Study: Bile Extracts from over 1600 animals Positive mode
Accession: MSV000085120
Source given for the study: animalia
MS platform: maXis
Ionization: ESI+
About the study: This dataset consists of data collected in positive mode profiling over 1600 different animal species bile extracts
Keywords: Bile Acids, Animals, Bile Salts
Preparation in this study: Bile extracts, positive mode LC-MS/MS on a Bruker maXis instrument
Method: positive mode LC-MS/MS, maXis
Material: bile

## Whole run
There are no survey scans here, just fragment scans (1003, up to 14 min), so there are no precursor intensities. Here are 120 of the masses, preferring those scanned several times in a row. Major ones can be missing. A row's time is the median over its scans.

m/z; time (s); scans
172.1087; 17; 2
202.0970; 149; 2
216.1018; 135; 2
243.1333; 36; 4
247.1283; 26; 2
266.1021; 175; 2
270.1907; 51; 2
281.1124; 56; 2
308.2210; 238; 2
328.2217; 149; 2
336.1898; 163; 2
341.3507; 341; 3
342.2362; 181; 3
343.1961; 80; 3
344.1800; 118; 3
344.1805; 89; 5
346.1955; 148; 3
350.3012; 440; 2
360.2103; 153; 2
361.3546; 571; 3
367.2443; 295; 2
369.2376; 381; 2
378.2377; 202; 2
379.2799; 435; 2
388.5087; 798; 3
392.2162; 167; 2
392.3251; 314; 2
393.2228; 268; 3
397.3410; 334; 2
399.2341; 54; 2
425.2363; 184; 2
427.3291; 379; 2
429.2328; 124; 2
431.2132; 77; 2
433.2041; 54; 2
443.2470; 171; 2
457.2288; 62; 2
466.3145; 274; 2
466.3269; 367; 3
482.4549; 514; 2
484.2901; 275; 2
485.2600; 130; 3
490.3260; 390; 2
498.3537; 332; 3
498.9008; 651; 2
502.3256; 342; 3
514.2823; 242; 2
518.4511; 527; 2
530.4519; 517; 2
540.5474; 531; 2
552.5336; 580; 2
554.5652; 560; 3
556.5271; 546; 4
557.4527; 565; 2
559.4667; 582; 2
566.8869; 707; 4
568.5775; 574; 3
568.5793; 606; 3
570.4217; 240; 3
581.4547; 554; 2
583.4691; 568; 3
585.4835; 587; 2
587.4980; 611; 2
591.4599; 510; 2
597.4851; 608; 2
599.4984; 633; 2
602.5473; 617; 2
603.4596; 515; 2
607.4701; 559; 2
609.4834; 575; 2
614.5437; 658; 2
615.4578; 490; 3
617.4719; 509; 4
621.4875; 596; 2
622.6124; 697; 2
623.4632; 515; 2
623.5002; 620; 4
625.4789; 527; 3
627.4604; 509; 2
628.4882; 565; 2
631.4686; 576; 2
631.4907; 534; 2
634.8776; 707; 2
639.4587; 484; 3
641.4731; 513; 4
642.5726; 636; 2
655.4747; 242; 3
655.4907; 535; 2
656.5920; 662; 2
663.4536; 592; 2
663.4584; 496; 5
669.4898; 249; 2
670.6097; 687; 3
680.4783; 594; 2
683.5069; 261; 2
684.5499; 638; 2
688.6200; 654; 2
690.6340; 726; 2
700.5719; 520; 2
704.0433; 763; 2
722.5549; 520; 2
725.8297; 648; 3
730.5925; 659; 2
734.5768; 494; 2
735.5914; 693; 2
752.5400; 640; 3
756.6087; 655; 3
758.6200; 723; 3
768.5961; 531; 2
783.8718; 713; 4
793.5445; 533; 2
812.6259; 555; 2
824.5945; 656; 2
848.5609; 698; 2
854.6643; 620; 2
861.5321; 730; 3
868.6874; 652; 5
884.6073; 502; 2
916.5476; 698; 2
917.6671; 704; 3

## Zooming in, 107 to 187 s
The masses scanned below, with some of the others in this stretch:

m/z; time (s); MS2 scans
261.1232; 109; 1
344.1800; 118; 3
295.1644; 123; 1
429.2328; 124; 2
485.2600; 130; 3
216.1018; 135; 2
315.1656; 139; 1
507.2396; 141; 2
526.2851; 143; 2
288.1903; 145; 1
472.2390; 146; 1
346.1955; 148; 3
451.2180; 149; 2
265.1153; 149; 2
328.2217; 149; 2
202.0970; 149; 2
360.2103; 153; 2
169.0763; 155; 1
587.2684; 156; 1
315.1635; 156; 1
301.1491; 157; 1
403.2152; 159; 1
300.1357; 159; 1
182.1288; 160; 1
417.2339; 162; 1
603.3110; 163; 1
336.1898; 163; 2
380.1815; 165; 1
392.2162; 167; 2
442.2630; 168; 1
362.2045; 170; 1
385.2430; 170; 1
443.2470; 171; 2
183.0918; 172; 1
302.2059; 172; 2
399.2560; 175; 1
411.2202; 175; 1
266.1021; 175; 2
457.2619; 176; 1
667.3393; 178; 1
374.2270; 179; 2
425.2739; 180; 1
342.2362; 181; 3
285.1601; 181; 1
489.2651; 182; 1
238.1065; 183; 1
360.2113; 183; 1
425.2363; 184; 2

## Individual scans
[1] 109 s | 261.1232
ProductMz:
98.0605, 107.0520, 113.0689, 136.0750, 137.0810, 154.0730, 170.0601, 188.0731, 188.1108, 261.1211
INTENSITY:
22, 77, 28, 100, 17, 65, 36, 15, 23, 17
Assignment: Tentatively cyclo(tyrosyl-prolyl), O=C1NC(Cc2ccc(O)cc2)C(=O)N2CCCC12 or a related isomer (C14H16N2O3, [M+H]+). Estimated probability 0.58. Class: Carboxylic acids and derivatives.
Peak assignments: 98.0605: C5H8NO+; 136.0750: C8H10NO+; 170.0601: C11H8NO+; 261.1211: C14H17N2O3+ precursor

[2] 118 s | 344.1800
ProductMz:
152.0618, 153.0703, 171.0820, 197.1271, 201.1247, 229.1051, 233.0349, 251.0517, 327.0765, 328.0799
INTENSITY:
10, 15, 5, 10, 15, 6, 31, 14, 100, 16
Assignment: Ion formula probably C15H26N3O6+. This spectrum alone may not be enough to confirm it. Much of the strong signal is not assigned to this ion.

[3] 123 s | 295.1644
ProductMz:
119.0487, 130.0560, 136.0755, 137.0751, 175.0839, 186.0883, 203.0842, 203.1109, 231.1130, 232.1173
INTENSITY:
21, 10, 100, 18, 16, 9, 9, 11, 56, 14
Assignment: Likely formula C15H22N2O4 ([M+H]+, ion C15H23N2O4+). Estimated probability 0.81. Class: Carboxylic acids and derivatives.
Peak assignments: 119.0487: C8H7O+; 136.0755: C8H10NO+; 231.1130: C13H15N2O2+

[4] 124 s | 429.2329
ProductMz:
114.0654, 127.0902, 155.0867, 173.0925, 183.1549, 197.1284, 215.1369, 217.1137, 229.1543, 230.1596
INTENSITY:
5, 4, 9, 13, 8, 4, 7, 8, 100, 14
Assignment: Likely formula C19H32N4O7 ([M+H]+, ion C19H33N4O7+). Estimated probability 0.92. Class: Polypeptides. A better scan would help confirm this.
Peak assignments: 114.0654: C4H8N3O+; 155.0867: C12H11+; 173.0925: C7H13N2O3+; 197.1284: C10H17N2O2+; 215.1369: C10H19N2O3+; 229.1543: C11H21N2O3+
Chance of each structure for C19H32N4O7 [M+H]+: CC(C)C(N)C(=O)NC(CC(=O)O)C(=O)N1CCCC1C(=O)NC(C(=O)O)C(C)C (in silico): 0.15; something else: 0.85

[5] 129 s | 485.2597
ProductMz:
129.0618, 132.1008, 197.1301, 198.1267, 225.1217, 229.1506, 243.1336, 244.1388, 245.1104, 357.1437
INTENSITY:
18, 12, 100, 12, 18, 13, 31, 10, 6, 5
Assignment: Composition C22H37N4O8+; not identified further. A better scan would help confirm this. Estimated probability 0.93.
Peak assignments: 132.1008: C6H14NO2+; 197.1301: C15H17+; 198.1267: C14H16N+; 225.1217: C11H17N2O3+; 243.1336: C11H19N2O4+; 357.1437: C19H21N2O5+

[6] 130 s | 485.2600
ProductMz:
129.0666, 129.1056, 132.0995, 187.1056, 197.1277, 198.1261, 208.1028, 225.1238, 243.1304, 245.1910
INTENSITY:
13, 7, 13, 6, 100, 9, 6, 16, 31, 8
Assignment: Composition C22H37N4O8+; not identified further. A better scan would help confirm this. Estimated probability 0.94.
Peak assignments: 129.0666: C5H9N2O2+; 187.1056: C8H15N2O3+; 197.1277: C10H17N2O2+; 198.1261: C14H16N+; 225.1238: C11H17N2O3+; 243.1304: C6H19N4O6+; 245.1910: C17H25O+

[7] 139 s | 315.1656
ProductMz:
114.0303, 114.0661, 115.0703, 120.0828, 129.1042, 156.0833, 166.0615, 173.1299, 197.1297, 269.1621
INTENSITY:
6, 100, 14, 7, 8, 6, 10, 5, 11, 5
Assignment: Ion formula probably C16H24N2NaO3+. This ion alone may not settle the call. Estimated probability 0.59.
Peak assignments: 114.0303: C6H5NNa+; 166.0615: C10H9NNa+; 269.1621: C15H22N2NaO+

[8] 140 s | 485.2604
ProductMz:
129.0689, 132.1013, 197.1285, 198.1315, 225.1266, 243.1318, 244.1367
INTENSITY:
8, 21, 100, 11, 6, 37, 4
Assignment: Composition C22H37N4O8+; not identified further. Estimated probability 0.98.
Peak assignments: 129.0689: C10H9+; 132.1013: C6H14NO2+; 197.1285: C10H17N2O2+; 225.1266: C16H17O+; 243.1318: C11H19N2O4+

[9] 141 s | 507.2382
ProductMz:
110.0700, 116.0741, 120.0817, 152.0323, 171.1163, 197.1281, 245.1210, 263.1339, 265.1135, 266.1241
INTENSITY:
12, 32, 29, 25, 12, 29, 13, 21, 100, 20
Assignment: Ion formula probably C22H36N4NaO8+. This ion alone may not settle the call. Estimated probability 0.90.
Peak assignments: 120.0817: C8H10N+; 171.1163: C13H15+; 245.1210: C7H18N4NaO4+

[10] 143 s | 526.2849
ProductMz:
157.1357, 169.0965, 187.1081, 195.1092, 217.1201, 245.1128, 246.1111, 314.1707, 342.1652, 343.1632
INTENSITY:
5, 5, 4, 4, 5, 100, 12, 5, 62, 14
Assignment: Likely formula C24H39N5O8 ([M+H]+, ion C24H40N5O8+). Estimated probability 0.70.
Peak assignments: 169.0965: C8H13N2O2+; 187.1081: C8H15N2O3+; 195.1092: C5H15N4O4+; 245.1128: C10H17N2O5+; 246.1111: C14H16NO3+; 314.1707: C14H24N3O5+; 342.1652: C15H24N3O6+; 343.1632: C14H23N4O6+
Chance of each structure for C24H39N5O8 [M+H]+: CCC(C)C(N)C(=O)NC(C)C(=O)N1CCCC1C(=O)N1CCCC1C(=O)NC(CCC(=O)O)C(=O)O: 0.21; CCC(C)C(NC(=O)C(C)N)C(=O)N1CCCC1C(=O)N1CCCC1C(=O)NC(CCC(=O)O)C(=O)O (in silico): 0.04; CC(C)CC(NC(=O)C(C)N)C(=O)N1CCCC1C(=O)N1CCCC1C(=O)NC(CCC(=O)O)C(=O)O (in silico): 0.04; something else: 0.71

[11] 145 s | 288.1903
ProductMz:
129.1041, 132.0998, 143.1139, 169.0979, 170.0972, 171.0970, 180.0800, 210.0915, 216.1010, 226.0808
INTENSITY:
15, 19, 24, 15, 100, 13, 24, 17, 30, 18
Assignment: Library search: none. No confident formula.

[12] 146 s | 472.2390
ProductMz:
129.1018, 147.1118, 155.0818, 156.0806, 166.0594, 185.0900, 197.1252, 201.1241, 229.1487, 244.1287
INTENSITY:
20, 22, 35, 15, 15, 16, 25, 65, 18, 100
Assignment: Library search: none. No confident formula. Fragments with one fitting formula: 156.0806 C11H10N+.

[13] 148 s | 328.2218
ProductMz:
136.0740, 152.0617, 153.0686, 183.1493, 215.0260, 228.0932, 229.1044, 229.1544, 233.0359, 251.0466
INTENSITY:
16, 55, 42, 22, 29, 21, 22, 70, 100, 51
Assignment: Ion formula probably C16H30N3O4+. Estimated probability 0.64.
Peak assignments: 136.0740: C8H10NO+; 153.0686: C12H9+; 183.1493: C10H19N2O+; 229.1544: C11H21N2O3+
Chance of each structure for C16H29N3O4 [M+H]+: Diprotin B, CC(C)CC(NC(=O)C1CCCN1C(=O)C(N)C(C)C)C(=O)O: 0.18; CCC(C)C(NC(=O)C1CCCN1C(=O)C(N)C(C)C)C(=O)O: 0.08; something else: 0.74

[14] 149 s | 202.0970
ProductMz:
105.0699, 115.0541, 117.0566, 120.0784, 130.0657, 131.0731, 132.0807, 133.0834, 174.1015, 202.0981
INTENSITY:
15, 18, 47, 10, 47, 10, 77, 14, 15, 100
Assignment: Composition C11H12N3O+; not identified further. A better scan would help confirm this. Estimated probability 0.98.
Peak assignments: 105.0699: C8H9+; 115.0541: C9H7+; 130.0657: C9H8N+; 132.0807: C9H10N+; 174.1015: C10H12N3+; 202.0981: C11H12N3O+ precursor

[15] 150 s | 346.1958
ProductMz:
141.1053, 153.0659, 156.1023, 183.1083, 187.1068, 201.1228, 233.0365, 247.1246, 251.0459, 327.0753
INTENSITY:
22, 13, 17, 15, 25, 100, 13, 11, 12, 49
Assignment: Ion formula probably C15H28N3O6+. A better scan would help confirm this. Estimated probability 0.76.
Peak assignments: 153.0659: C7H9N2O2+; 156.1023: C8H14NO2+; 187.1068: C8H15N2O3+; 201.1228: C9H17N2O3+
Chance of each structure for C15H27N3O6 [M+H]+: Leu-Asp-Val, CC(C)CC(N)C(=O)NC(CC(=O)O)C(=O)NC(C(=O)O)C(C)C: 0.15; Val-Asp-Ile, CCC(C)C(NC(=O)C(CC(=O)O)NC(=O)C(N)C(C)C)C(=O)O: 0.06; Val-Asp-Leu, CC(C)CC(NC(=O)C(CC(=O)O)NC(=O)C(N)C(C)C)C(=O)O: 0.04; something else: 0.75

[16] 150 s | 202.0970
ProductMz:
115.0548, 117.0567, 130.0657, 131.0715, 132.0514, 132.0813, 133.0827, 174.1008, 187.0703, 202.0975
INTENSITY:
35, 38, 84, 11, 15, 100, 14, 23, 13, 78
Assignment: Composition C11H12N3O+; not identified further. Estimated probability 1.00.
Peak assignments: 115.0548: C9H7+; 130.0657: C9H8N+; 132.0813: C9H10N+; 174.1008: C10H12N3+; 202.0975: C11H12N3O+ precursor

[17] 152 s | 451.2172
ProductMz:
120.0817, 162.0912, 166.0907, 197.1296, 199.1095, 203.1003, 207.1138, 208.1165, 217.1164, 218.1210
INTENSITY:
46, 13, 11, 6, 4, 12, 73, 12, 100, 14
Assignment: Composition C21H31N4O7+; not identified further. Estimated probability 0.99.
Peak assignments: 120.0817: C8H10N+; 162.0912: C10H12NO+; 197.1296: C10H17N2O2+; 203.1003: C8H15N2O4+; 207.1138: C11H15N2O2+; 217.1164: C9H17N2O4+

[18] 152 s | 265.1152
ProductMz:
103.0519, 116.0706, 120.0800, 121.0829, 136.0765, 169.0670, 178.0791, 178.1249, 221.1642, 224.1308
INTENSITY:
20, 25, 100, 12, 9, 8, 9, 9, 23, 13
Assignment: Ion formula probably C11H18N2NaO4+. This ion alone may not settle the call. Estimated probability 0.61.
Peak assignments: 116.0706: C5H10NO2+; 120.0800: C8H10N+; 136.0765: C8H10NO+

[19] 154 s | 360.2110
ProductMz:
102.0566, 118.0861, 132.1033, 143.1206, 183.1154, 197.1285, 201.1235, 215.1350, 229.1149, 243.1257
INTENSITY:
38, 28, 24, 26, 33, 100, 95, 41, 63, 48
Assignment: Ion formula probably C16H30N3O6+. A better scan would help confirm this. Estimated probability 0.82.
Peak assignments: 118.0861: C5H12NO2+; 183.1154: C14H15+; 197.1285: C10H17N2O2+; 201.1235: C9H17N2O3+

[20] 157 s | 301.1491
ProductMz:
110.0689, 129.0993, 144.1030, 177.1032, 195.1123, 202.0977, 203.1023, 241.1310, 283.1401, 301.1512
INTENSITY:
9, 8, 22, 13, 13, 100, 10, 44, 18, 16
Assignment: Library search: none. Formula candidates: C12H21N4O5+, score 0.34. Losses from the precursor: H2O to 283.1401. Fragments with one fitting formula: 144.1030 C7H14NO2+.

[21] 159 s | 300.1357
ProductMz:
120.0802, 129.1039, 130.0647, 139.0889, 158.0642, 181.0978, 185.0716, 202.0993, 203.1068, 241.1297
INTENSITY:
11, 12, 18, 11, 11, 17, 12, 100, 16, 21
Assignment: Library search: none. Formula candidates: C13H22N3O3S+, score 0.12.

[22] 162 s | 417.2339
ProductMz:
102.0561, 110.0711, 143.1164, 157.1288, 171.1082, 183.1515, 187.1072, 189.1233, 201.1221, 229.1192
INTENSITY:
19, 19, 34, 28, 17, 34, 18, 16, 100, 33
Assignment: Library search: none. No confident formula. Fragments with one fitting formula: 102.0561 C4H8NO2+.

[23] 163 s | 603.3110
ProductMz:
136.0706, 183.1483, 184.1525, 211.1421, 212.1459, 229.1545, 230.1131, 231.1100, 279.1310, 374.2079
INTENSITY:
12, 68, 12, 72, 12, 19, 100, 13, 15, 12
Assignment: Ion formula probably C29H43N6O8+. Estimated probability 0.54.
Peak assignments: 136.0706: C3H10N3O3+; 183.1483: C10H19N2O+; 229.1545: C11H21N2O3+; 230.1131: C9H16N3O4+

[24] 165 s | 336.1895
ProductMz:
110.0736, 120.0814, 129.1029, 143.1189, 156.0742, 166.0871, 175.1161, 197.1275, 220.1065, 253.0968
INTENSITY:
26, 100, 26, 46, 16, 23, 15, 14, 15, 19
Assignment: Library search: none. No confident formula. Fragments with one fitting formula: 143.1189 C7H15N2O+, 120.0814 C8H10N+. Possible markers: 120.0814 (phenylalanine immonium).

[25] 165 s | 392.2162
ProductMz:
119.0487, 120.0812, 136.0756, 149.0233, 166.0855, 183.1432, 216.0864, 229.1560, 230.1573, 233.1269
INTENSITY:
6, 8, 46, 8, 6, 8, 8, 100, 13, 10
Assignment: Likely formula C20H29N3O5 ([M+H]+, ion C20H30N3O5+). Estimated probability 0.80.
Peak assignments: 119.0487: C8H7O+; 120.0812: C8H10N+; 136.0756: C8H10NO+; 149.0233: C8H5O3+; 166.0855: C9H12NO2+; 216.0864: C9H14NO5+; 233.1269: C13H17N2O2+
Chance of each structure for C20H29N3O5 [M+H]+: Tyr-Pro-Ile, CCC(C)C(NC(=O)C1CCCN1C(=O)C(N)Cc1ccc(O)cc1)C(=O)O: 0.37; Tyr-Pro-Leu, CC(C)CC(NC(=O)C1CCCN1C(=O)C(N)Cc1ccc(O)cc1)C(=O)O: 0.11; Tyr-Ile-Pro, CCC(C)C(NC(=O)C(N)Cc1ccc(O)cc1)C(=O)N1CCCC1C(=O)O: 0.04; Tyr-Leu-Pro, CC(C)CC(NC(=O)C(N)Cc1ccc(O)cc1)C(=O)N1CCCC1C(=O)O: 0.04; something else: 0.44

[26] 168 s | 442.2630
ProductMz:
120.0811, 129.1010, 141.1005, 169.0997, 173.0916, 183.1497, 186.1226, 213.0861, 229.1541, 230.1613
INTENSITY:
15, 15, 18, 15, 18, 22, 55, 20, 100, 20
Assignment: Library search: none. No confident formula. Fragments with one fitting formula: 120.0811 C8H10N+.

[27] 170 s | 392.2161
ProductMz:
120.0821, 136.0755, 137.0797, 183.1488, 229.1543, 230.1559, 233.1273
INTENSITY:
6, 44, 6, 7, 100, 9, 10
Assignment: Tentatively Tyr-Pro-Ile, CCC(C)C(NC(=O)C1CCCN1C(=O)C(N)Cc1ccc(O)cc1)C(=O)O or a related isomer (C20H29N3O5, [M+H]+). Estimated probability 0.52.
Peak assignments: 136.0755: C8H10NO+; 183.1488: C10H19N2O+; 229.1543: C11H21N2O3+; 233.1273: C13H17N2O2+
Chance of each structure for C20H29N3O5 [M+H]+: Tyr-Pro-Ile, CCC(C)C(NC(=O)C1CCCN1C(=O)C(N)Cc1ccc(O)cc1)C(=O)O: 0.11; something else: 0.89

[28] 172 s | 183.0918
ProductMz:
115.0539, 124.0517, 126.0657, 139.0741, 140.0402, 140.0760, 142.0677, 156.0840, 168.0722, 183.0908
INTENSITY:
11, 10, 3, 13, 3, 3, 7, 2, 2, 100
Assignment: Composition C12H11N2+; not identified further. A better scan would help confirm this.

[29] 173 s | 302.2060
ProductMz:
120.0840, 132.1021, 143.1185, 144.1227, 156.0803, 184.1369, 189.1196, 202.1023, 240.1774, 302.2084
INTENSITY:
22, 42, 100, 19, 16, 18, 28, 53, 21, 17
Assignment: Ion formula probably C14H28N3O4+. A better scan would help confirm this. Much of the strong signal is not assigned to this ion.

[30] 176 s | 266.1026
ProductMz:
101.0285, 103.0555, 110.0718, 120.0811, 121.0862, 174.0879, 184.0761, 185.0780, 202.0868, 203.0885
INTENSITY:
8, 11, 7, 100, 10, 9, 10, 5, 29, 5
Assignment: [M+H]+ of C13H15NO5; best candidate, uncertain: N-succinyl-phenylalanine, O=C(O)CCC(=O)NC(Cc1ccccc1)C(=O)O. Estimated probability 0.65.
Peak assignments: 103.0555: C8H7+; 120.0811: C8H10N+; 184.0761: C12H10NO+; 202.0868: C12H12NO2+
Chance of each structure for C13H15NO5 [M+H]+: N-succinyl-phenylalanine, O=C(O)CCC(=O)NC(Cc1ccccc1)C(=O)O: 0.65; something else: 0.35

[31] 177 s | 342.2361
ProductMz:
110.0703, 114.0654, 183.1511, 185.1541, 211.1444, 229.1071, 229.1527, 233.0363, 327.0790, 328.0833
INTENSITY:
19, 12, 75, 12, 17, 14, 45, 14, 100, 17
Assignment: Composition C17H32N3O4+; not identified further. A better scan would help confirm this. Much of the strong signal is not assigned to this ion.

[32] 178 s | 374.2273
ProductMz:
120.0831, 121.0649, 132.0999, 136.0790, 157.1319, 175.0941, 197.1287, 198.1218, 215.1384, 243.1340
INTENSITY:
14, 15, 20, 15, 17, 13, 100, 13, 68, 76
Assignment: Ion formula probably C17H32N3O6+. Estimated probability 0.56.
Peak assignments: 121.0649: C8H9O+; 157.1319: C8H17N2O+; 197.1287: C10H17N2O2+; 198.1218: C9H16N3O2+; 215.1384: C10H19N2O3+; 243.1340: C11H19N2O4+
Chance of each structure for C17H31N3O6 [M+H]+: Glu-Ile-Leu, CCC(C)C(NC(=O)C(N)CCC(=O)O)C(=O)NC(CC(C)C)C(=O)O: 0.07; Glu-Leu-Ile, CCC(C)C(NC(=O)C(CC(C)C)NC(=O)C(N)CCC(=O)O)C(=O)O: 0.05; Ile-Glu-Ile, CCC(C)C(N)C(=O)NC(CCC(=O)O)C(=O)NC(C(=O)O)C(C)CC: 0.05; Leu-Glu-Leu, CC(C)CC(N)C(=O)NC(CCC(=O)O)C(=O)NC(CC(C)C)C(=O)O: 0.04; something else: 0.79

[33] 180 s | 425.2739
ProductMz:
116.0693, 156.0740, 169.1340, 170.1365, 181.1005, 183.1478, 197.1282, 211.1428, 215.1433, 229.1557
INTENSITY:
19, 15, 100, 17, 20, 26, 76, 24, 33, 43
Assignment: Likely formula C21H36N4O5 ([M+H]+, ion C21H37N4O5+). A better scan would help confirm this. Estimated probability 0.77.
Peak assignments: 116.0693: C5H10NO2+; 169.1340: C9H17N2O+; 181.1005: C14H13+; 183.1478: C10H19N2O+; 197.1282: C10H17N2O2+; 211.1428: C11H19N2O2+; 215.1433: C15H19O+; 229.1557: C11H21N2O3+
Chance of each structure for C21H36N4O5 [M+H]+: CCC(C)C(N)C(=O)N1CCCC1C(=O)N1CCCC1C(=O)NC(C(=O)O)C(C)C (in silico): 0.09; CC(C)CC(N)C(=O)N1CCCC1C(=O)N1CCCC1C(=O)NC(C(=O)O)C(C)C (in silico): 0.06; something else: 0.85

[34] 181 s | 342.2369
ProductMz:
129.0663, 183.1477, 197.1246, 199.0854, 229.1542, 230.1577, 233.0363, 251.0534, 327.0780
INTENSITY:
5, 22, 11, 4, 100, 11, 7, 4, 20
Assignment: [M+H]+ of C17H31N3O4; probably diprotin A, CCC(C)C(N)C(=O)N1CCCC1C(=O)NC(C(=O)O)C(C)CC or a near isomer. Estimated probability 0.87.
Peak assignments: 129.0663: C5H9N2O2+; 183.1477: C10H19N2O+; 229.1542: C11H21N2O3+
Chance of each structure for C17H31N3O4 [M+H]+: diprotin A, CCC(C)C(N)C(=O)N1CCCC1C(=O)NC(C(=O)O)C(C)CC: 0.37; Ile-Pro-Leu, CCC(C)C(N)C(=O)N1CCCC1C(=O)NC(CC(C)C)C(=O)O: 0.06; Leu-Pro-Ile, CCC(C)C(NC(=O)C1CCCN1C(=O)C(N)CC(C)C)C(=O)O: 0.05; something else: 0.52

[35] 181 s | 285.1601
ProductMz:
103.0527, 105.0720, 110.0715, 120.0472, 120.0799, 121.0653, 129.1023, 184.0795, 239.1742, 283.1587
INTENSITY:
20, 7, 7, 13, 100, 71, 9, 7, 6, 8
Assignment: Likely formula C17H20N2O2 ([M+H]+, ion C17H21N2O2+). Estimated probability 0.95.
Peak assignments: 103.0527: C8H7+; 120.0799: C8H10N+; 121.0653: C8H9O+; 129.1023: C6H13N2O+

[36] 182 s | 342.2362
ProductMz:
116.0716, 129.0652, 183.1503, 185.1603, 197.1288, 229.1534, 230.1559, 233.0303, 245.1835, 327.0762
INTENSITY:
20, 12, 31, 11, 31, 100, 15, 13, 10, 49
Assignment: Likely formula C17H31N3O4 ([M+H]+, ion C17H32N3O4+). Estimated probability 0.79.
Peak assignments: 116.0716: C5H10NO2+; 129.0652: C5H9N2O2+; 183.1503: C10H19N2O+; 197.1288: C10H17N2O2+; 229.1534: C11H21N2O3+; 245.1835: C12H25N2O3+
Chance of each structure for C17H31N3O4 [M+H]+: diprotin A, CCC(C)C(N)C(=O)N1CCCC1C(=O)NC(C(=O)O)C(C)CC: 0.21; Leu-Pro-Ile, CCC(C)C(NC(=O)C1CCCN1C(=O)C(N)CC(C)C)C(=O)O: 0.04; something else: 0.75

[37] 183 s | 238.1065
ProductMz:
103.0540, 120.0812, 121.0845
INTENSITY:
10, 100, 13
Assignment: Best structure, with high confidence: N-lactoyl-phenylalanine, CC(O)C(=O)NC(Cc1ccccc1)C(=O)O (C12H15NO4, [M+H]+). Estimated probability 0.92. Class: Carboxylic acids and derivatives.
Peak assignments: 103.0540: C8H7+; 120.0812: C8H10N+ phenylalanine immonium
Chance of each structure for C12H15NO4 [M+H]+: N-lactoyl-phenylalanine, CC(O)C(=O)NC(Cc1ccccc1)C(=O)O: 0.92; something else: 0.08

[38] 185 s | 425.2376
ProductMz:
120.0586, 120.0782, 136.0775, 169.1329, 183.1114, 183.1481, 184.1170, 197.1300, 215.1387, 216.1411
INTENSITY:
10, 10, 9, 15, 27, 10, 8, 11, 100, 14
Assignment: Ion formula probably C20H33N4O6+. This ion alone may not settle the call. Estimated probability 0.74.
Peak assignments: 169.1329: C9H17N2O+; 183.1114: C9H15N2O2+; 183.1481: C10H19N2O+; 215.1387: C10H19N2O3+

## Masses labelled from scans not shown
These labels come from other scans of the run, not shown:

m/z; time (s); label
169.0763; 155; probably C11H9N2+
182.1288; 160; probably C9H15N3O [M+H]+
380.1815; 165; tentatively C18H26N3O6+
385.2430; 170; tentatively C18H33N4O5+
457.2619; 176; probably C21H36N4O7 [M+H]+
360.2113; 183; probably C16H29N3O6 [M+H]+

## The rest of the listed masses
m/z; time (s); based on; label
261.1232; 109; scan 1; tentatively cyclo(tyrosyl-prolyl) or an isomer, C14H16N2O3 [M+H]+
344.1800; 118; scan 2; tentatively C15H26N3O6+ (the spectrum may be mixed)
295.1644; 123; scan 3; probably C15H22N2O4 [M+H]+
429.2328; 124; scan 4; probably C19H32N4O7 [M+H]+
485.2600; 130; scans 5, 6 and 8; probably C22H37N4O8+
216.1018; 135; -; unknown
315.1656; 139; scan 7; tentatively C16H24N2NaO3+
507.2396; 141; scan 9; tentatively C22H36N4NaO8+
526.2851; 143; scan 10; probably C24H39N5O8 [M+H]+
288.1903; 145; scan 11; unknown
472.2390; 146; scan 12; unknown
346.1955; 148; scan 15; tentatively C15H28N3O6+
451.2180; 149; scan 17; C21H31N4O7+
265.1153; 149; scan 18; tentatively C11H18N2NaO4+
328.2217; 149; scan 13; tentatively C16H30N3O4+
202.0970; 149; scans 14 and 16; probably C11H12N3O+
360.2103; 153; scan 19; tentatively C16H30N3O6+
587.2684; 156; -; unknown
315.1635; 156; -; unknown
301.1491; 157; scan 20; unknown
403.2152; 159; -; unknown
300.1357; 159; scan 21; unknown
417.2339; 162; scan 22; unknown
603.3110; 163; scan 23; tentatively C29H43N6O8+
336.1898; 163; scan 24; unknown
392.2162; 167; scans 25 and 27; tentatively Tyr-Pro-Ile or an isomer, C20H29N3O5 [M+H]+
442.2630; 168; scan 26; unknown
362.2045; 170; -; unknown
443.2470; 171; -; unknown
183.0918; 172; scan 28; probably C12H11N2+
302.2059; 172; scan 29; tentatively C14H28N3O4+ (the spectrum may be mixed)
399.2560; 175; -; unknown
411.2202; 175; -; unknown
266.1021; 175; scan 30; tentatively N-succinyl-phenylalanine, C13H15NO5 [M+H]+
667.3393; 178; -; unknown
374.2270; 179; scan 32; tentatively C17H32N3O6+
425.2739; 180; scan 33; probably C21H36N4O5 [M+H]+
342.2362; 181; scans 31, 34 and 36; likely diprotin A or an isomer, C17H31N3O4 [M+H]+
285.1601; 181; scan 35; probably C17H20N2O2 [M+H]+
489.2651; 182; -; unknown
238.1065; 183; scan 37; N-lactoyl-phenylalanine, C12H15NO4 [M+H]+
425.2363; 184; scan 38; tentatively C20H33N4O6+